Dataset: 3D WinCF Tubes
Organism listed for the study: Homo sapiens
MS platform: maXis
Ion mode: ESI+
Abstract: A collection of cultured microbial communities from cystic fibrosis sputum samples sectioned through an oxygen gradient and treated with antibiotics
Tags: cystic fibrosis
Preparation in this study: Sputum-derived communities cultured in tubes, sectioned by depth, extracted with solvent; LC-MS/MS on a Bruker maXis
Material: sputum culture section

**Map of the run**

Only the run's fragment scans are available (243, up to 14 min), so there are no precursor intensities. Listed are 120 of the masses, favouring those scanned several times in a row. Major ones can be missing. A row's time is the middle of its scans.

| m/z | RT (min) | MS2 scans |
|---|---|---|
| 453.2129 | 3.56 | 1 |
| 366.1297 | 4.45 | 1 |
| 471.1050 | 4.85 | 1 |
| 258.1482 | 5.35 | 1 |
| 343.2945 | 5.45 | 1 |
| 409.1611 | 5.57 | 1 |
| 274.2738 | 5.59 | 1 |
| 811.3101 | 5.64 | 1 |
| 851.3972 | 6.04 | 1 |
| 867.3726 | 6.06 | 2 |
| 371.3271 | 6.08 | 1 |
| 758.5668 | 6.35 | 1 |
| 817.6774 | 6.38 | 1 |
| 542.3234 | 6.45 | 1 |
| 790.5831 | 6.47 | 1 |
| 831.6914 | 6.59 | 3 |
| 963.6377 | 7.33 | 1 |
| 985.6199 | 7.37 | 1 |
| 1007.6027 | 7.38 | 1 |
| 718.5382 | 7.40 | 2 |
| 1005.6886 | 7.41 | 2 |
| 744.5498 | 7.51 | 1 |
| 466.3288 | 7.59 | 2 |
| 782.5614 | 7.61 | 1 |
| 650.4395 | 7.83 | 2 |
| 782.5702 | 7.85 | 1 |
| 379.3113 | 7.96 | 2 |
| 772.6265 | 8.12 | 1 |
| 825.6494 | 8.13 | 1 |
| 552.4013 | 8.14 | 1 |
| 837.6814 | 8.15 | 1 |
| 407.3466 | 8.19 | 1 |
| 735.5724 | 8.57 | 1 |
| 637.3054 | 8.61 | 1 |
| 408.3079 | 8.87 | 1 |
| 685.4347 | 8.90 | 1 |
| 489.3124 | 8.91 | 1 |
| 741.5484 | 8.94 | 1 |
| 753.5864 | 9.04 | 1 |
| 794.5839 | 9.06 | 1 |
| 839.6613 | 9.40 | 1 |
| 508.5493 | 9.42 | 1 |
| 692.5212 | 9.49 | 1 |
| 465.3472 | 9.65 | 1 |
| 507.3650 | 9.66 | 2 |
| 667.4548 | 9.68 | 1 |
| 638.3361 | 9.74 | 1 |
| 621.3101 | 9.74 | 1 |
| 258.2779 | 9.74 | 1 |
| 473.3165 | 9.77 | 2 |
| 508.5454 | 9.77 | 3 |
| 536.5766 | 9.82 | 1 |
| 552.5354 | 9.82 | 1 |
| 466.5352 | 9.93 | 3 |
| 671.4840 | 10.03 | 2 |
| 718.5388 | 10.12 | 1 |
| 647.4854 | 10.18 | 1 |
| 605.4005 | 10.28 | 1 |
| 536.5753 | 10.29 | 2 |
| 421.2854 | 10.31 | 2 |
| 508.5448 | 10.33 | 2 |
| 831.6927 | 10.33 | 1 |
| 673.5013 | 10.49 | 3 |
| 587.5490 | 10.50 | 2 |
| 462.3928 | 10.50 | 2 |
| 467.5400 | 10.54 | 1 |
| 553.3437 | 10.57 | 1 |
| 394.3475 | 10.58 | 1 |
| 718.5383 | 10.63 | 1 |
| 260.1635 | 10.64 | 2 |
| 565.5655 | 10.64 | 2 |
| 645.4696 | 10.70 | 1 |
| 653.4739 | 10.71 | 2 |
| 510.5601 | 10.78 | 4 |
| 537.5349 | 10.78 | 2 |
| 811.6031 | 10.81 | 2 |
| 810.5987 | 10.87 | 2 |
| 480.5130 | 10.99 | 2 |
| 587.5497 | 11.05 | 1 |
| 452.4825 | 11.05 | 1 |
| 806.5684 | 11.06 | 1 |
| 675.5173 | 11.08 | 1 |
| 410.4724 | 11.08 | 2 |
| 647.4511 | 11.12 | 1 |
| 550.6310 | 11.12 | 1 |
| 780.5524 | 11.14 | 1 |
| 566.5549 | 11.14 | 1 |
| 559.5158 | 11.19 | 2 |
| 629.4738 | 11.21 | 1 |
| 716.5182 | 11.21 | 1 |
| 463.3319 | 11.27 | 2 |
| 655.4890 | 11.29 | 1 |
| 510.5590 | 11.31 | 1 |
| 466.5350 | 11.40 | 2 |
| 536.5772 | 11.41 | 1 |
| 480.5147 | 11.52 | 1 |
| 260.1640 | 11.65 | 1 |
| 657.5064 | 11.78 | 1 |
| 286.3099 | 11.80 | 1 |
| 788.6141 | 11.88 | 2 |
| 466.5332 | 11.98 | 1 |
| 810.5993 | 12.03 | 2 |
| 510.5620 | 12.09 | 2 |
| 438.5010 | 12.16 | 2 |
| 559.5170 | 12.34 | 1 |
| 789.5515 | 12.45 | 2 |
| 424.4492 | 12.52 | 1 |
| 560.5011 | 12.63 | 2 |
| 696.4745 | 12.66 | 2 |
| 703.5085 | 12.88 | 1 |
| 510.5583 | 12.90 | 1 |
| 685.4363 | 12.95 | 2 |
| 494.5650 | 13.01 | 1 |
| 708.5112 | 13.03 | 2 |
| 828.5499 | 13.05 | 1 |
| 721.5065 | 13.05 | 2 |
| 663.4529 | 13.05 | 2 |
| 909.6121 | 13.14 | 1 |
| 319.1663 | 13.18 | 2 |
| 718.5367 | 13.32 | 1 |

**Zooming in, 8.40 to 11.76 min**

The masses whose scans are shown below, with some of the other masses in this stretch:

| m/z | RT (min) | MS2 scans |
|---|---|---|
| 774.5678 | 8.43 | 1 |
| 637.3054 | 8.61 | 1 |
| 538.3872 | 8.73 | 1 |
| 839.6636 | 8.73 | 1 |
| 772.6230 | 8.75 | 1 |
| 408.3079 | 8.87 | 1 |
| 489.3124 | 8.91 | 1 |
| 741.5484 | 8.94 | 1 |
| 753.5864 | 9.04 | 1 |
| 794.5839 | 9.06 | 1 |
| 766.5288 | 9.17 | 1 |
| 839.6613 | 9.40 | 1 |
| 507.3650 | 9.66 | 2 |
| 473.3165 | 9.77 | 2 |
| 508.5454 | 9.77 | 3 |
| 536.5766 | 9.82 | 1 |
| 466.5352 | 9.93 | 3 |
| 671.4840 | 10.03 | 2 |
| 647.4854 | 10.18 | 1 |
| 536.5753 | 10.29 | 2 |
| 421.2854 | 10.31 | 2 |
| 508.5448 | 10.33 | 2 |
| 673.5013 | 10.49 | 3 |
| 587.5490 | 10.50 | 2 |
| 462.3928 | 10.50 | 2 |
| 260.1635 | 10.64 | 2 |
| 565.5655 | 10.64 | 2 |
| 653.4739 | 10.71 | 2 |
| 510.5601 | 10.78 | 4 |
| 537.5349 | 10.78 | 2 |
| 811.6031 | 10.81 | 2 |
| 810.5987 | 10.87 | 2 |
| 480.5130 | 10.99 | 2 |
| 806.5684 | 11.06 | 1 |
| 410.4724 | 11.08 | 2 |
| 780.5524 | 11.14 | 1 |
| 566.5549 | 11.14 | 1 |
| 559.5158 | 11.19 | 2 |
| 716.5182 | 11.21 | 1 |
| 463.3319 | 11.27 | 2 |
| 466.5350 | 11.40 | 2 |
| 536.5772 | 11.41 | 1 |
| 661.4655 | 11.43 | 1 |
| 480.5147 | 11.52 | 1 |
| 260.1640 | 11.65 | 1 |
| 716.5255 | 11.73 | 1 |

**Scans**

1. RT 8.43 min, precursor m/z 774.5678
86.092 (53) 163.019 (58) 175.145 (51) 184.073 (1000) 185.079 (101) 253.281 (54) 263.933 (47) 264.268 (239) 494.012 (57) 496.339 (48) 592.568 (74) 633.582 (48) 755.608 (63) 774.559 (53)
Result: Tentatively the lipid PC 34:2;O (C42H80NO9P, [M+H]+). Estimated probability 0.58.
Peaks: 264.268 C18H34N+ | 496.339 C24H51NO7P+ | 592.568 C38H74NO3+ | 633.582 C41H77O4+ | 774.559 C42H81NO9P+ precursor

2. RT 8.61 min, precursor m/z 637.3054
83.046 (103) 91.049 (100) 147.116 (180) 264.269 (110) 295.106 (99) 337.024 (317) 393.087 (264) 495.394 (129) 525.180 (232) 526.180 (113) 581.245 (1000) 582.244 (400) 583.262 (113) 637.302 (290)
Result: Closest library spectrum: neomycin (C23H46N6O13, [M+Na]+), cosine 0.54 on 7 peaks; too weak to name it. Precursor loses C4H8 to 581.245.

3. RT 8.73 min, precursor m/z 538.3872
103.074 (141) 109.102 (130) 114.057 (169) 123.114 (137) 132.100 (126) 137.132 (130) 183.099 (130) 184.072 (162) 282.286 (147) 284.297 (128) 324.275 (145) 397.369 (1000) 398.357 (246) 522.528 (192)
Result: Tentative composition C27H57NO7P+.

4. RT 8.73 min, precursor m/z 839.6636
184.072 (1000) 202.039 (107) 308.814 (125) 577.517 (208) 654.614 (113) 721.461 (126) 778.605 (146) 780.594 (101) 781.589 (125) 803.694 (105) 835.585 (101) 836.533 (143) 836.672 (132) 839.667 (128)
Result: Likely the lipid PC O-40:5 (C48H88NO7P, [M+NH4]+). Estimated probability 0.75.
Peaks: 654.614 C44H80NO2+ | 778.605 C46H85NO6P+ (loss of C2H7NO) | 780.594 C45H83NO7P+ (loss of C3H9N) | 781.589 C44H82N2O7P+ (loss of C4H10) | 839.667 C48H92N2O7P+ precursor

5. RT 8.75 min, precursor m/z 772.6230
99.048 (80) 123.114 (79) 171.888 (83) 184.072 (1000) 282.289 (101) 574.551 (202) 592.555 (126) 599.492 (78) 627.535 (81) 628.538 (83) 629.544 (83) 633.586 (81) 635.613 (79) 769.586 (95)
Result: Likely the lipid PC O-36:2 (C44H86NO7P, [M+H]+). Estimated probability 0.85.
Peaks: 627.535 C41H71O4+ | 628.538 C37H75NO4P+

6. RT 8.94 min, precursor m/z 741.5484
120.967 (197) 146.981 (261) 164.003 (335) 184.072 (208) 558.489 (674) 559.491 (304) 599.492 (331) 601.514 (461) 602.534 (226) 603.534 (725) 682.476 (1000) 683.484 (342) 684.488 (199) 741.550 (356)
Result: Tentatively the lipid SM 34:1;O3 (C39H79N2O7P, [M+Na]+). Estimated probability 0.58.
Peaks: 120.967 C2H2O4P+ | 558.489 C36H64NO3+ | 682.476 C36H70NNaO7P+ (loss of C3H9N) | 684.488 C36H72NNaO7P+ (loss of C3H7N) | 741.550 C39H79N2NaO7P+ precursor

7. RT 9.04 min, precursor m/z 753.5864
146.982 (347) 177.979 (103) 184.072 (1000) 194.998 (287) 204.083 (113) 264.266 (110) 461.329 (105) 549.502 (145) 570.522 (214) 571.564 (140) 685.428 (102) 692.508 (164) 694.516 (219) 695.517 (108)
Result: Tentative composition C43H82N2O6P+. This scan alone may not settle the call. Estimated probability 0.72.
Peaks: 264.266 C18H34N+ | 570.522 C38H68NO2+ | 694.516 C40H73NO6P+ (loss of C3H9N)

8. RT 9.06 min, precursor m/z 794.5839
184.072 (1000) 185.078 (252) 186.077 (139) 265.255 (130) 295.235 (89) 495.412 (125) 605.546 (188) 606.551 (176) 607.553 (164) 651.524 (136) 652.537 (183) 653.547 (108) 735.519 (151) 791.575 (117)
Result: Tentative composition C42H85NO10P+. This scan alone may not settle the call. Estimated probability 0.72.
Peaks: 495.412 C27H60O5P+ | 605.546 C39H73O4+ | 606.551 C35H77NO4P+ | 653.547 C36H78O7P+ | 735.519 C39H76O10P+ (loss of C3H9N)

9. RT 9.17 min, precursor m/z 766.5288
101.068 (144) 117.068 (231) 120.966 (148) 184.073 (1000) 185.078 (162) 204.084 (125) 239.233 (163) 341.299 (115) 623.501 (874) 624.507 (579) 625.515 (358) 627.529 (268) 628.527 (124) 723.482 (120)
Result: Not annotated.

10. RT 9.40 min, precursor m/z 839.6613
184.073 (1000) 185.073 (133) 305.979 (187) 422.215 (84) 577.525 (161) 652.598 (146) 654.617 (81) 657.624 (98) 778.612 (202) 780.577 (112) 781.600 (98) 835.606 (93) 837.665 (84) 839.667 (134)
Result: Likely the lipid PC O-40:5 (C48H88NO7P, [M+NH4]+). Estimated probability 0.75.
Peaks: 652.598 C44H78NO2+ | 654.617 C44H80NO2+ | 778.612 C46H85NO6P+ (loss of C2H7NO) | 839.667 C48H92N2O7P+ precursor

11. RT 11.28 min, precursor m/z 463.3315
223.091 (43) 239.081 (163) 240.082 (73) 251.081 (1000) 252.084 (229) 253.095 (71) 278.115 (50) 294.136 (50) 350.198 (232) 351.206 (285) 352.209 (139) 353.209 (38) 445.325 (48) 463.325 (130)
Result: [M+H]+ of C30H42N2O2; a weak lead is 1,4-bis(octylamino)anthracene-9,10-dione, CCCCCCCCNc1ccc(NCCCCCCCC)c2c1C(=O)c1ccccc1C2=O or something close to it. Estimated probability 0.52. Class: Anthracenes.
Peaks: 239.081 C14H11N2O2+ | 251.081 C15H11N2O2+ | 253.095 C15H13N2O2+ | 278.115 C18H16NO2+ | 351.206 C22H27N2O2+ | 463.325 C30H43N2O2+ precursor

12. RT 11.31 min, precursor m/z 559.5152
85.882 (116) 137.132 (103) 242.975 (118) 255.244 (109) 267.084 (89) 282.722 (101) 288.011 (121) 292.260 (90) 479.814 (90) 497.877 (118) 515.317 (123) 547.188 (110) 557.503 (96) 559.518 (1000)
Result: Tentative composition C34H68N2NaO2+. This ion alone may not settle the call.

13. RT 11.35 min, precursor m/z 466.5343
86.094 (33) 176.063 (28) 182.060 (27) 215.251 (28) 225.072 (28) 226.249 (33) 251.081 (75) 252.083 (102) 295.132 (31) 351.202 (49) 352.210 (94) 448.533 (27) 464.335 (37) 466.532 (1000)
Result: Tentative composition C32H68N+.

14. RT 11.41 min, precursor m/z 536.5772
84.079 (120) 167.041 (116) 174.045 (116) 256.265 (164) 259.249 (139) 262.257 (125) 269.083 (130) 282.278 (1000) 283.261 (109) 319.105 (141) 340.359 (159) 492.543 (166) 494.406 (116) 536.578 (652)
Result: Tentative composition C36H74NO+.

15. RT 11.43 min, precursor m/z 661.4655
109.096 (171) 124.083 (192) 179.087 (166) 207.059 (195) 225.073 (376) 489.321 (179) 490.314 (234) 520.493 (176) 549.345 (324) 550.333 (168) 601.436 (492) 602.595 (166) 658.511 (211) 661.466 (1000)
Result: Tentative composition C37H66NaO8+. This ion alone may not settle the call.

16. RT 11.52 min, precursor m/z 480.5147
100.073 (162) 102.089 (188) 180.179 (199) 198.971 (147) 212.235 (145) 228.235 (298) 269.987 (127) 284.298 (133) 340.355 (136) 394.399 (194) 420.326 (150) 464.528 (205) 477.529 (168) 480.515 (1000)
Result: Tentative composition C32H66NO+. This scan alone may not settle the call. Much of the strong signal is not assigned to this ion.

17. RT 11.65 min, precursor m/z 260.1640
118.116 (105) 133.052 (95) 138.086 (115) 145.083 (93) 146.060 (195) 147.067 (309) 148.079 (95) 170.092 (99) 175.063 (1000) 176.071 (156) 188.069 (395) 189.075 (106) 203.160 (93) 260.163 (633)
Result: [M+H]+ of C16H21NO2; probably 2-heptyl-3-hydroxy-4(1H)-Quinolone, CCCCCCCc1nc2ccccc2c(O)c1O or a near isomer. Estimated probability 0.75. Class: Quinolines and derivatives.
Peaks: 146.060 C9H8NO+ | 176.071 C10H10NO2+ (loss of C6H12) | 188.069 C11H10NO2+ (loss of C5H12) | 260.163 C16H22NO2+ precursor
Ranked candidates for C16H21NO2 [M+H]+: 2-heptyl-3-hydroxy-4(1H)-Quinolone, CCCCCCCc1nc2ccccc2c(O)c1O 0.43 | something else 0.57

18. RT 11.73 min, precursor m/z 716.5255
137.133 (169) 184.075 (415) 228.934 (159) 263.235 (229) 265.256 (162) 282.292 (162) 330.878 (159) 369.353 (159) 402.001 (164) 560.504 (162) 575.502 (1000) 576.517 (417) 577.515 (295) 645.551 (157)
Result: Tentative composition C39H75NO8P+. Estimated probability 0.58. Class: Glycerophospholipids.
Peaks: 137.133 C10H17+ | 263.235 C18H31O+ | 369.353 C27H45+ | 560.504 C36H66NO3+ | 575.502 C37H67O4+ | 577.515 C37H69O4+

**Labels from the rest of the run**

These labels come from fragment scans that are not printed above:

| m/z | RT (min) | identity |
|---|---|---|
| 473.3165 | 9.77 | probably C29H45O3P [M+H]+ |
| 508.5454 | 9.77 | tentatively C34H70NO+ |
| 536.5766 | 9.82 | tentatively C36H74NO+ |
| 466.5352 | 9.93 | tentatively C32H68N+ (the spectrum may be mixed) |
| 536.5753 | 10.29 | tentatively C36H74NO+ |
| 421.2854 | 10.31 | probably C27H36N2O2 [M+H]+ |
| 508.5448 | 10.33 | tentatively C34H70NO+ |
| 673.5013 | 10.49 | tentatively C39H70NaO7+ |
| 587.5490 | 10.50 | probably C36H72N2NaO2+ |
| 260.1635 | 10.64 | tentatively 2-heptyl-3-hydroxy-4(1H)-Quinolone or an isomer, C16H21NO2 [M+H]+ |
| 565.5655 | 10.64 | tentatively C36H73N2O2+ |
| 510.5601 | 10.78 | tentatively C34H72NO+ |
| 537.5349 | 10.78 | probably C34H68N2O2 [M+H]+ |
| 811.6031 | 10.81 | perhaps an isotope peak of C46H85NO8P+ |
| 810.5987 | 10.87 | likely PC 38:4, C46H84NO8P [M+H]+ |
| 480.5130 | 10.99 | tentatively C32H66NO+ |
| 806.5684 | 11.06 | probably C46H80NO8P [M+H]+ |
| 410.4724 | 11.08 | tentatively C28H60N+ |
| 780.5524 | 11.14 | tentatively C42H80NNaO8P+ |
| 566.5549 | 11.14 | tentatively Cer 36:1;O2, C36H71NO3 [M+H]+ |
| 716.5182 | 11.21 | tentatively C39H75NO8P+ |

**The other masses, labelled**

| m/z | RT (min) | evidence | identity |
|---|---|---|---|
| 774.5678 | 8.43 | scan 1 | tentatively PC 34:2;O, C42H80NO9P [M+H]+ |
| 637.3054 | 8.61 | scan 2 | not assigned |
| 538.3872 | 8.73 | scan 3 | tentatively C27H57NO7P+ |
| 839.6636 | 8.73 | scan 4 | likely PC O-40:5, C48H88NO7P [M+NH4]+ |
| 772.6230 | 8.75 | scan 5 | likely PC O-36:2, C44H86NO7P [M+H]+ |
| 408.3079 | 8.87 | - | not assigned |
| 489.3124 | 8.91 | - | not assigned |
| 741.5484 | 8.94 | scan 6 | tentatively SM 34:1;O3, C39H79N2O7P [M+Na]+ |
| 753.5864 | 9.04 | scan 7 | tentatively C43H82N2O6P+ |
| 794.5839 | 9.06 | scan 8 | tentatively C42H85NO10P+ |
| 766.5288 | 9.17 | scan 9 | not assigned |
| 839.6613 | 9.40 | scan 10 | likely PC O-40:5, C48H88NO7P [M+NH4]+ |
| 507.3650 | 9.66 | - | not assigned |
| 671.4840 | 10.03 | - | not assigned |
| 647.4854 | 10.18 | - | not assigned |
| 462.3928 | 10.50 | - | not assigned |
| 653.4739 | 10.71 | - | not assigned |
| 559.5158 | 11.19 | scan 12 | tentatively C34H68N2NaO2+ |
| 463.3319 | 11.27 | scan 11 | tentatively 1,4-bis(octylamino)anthracene-9,10-dione or an isomer, C30H42N2O2 [M+H]+, usually a lab contaminant |
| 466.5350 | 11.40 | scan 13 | tentatively C32H68N+ |
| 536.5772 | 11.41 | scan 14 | tentatively C36H74NO+ |
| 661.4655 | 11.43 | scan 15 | tentatively C37H66NaO8+ |
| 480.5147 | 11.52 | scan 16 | tentatively C32H66NO+ (the spectrum may be mixed) |
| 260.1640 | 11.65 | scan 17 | likely 2-heptyl-3-hydroxy-4(1H)-Quinolone or an isomer, C16H21NO2 [M+H]+ |
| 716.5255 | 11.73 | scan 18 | tentatively C39H75NO8P+ |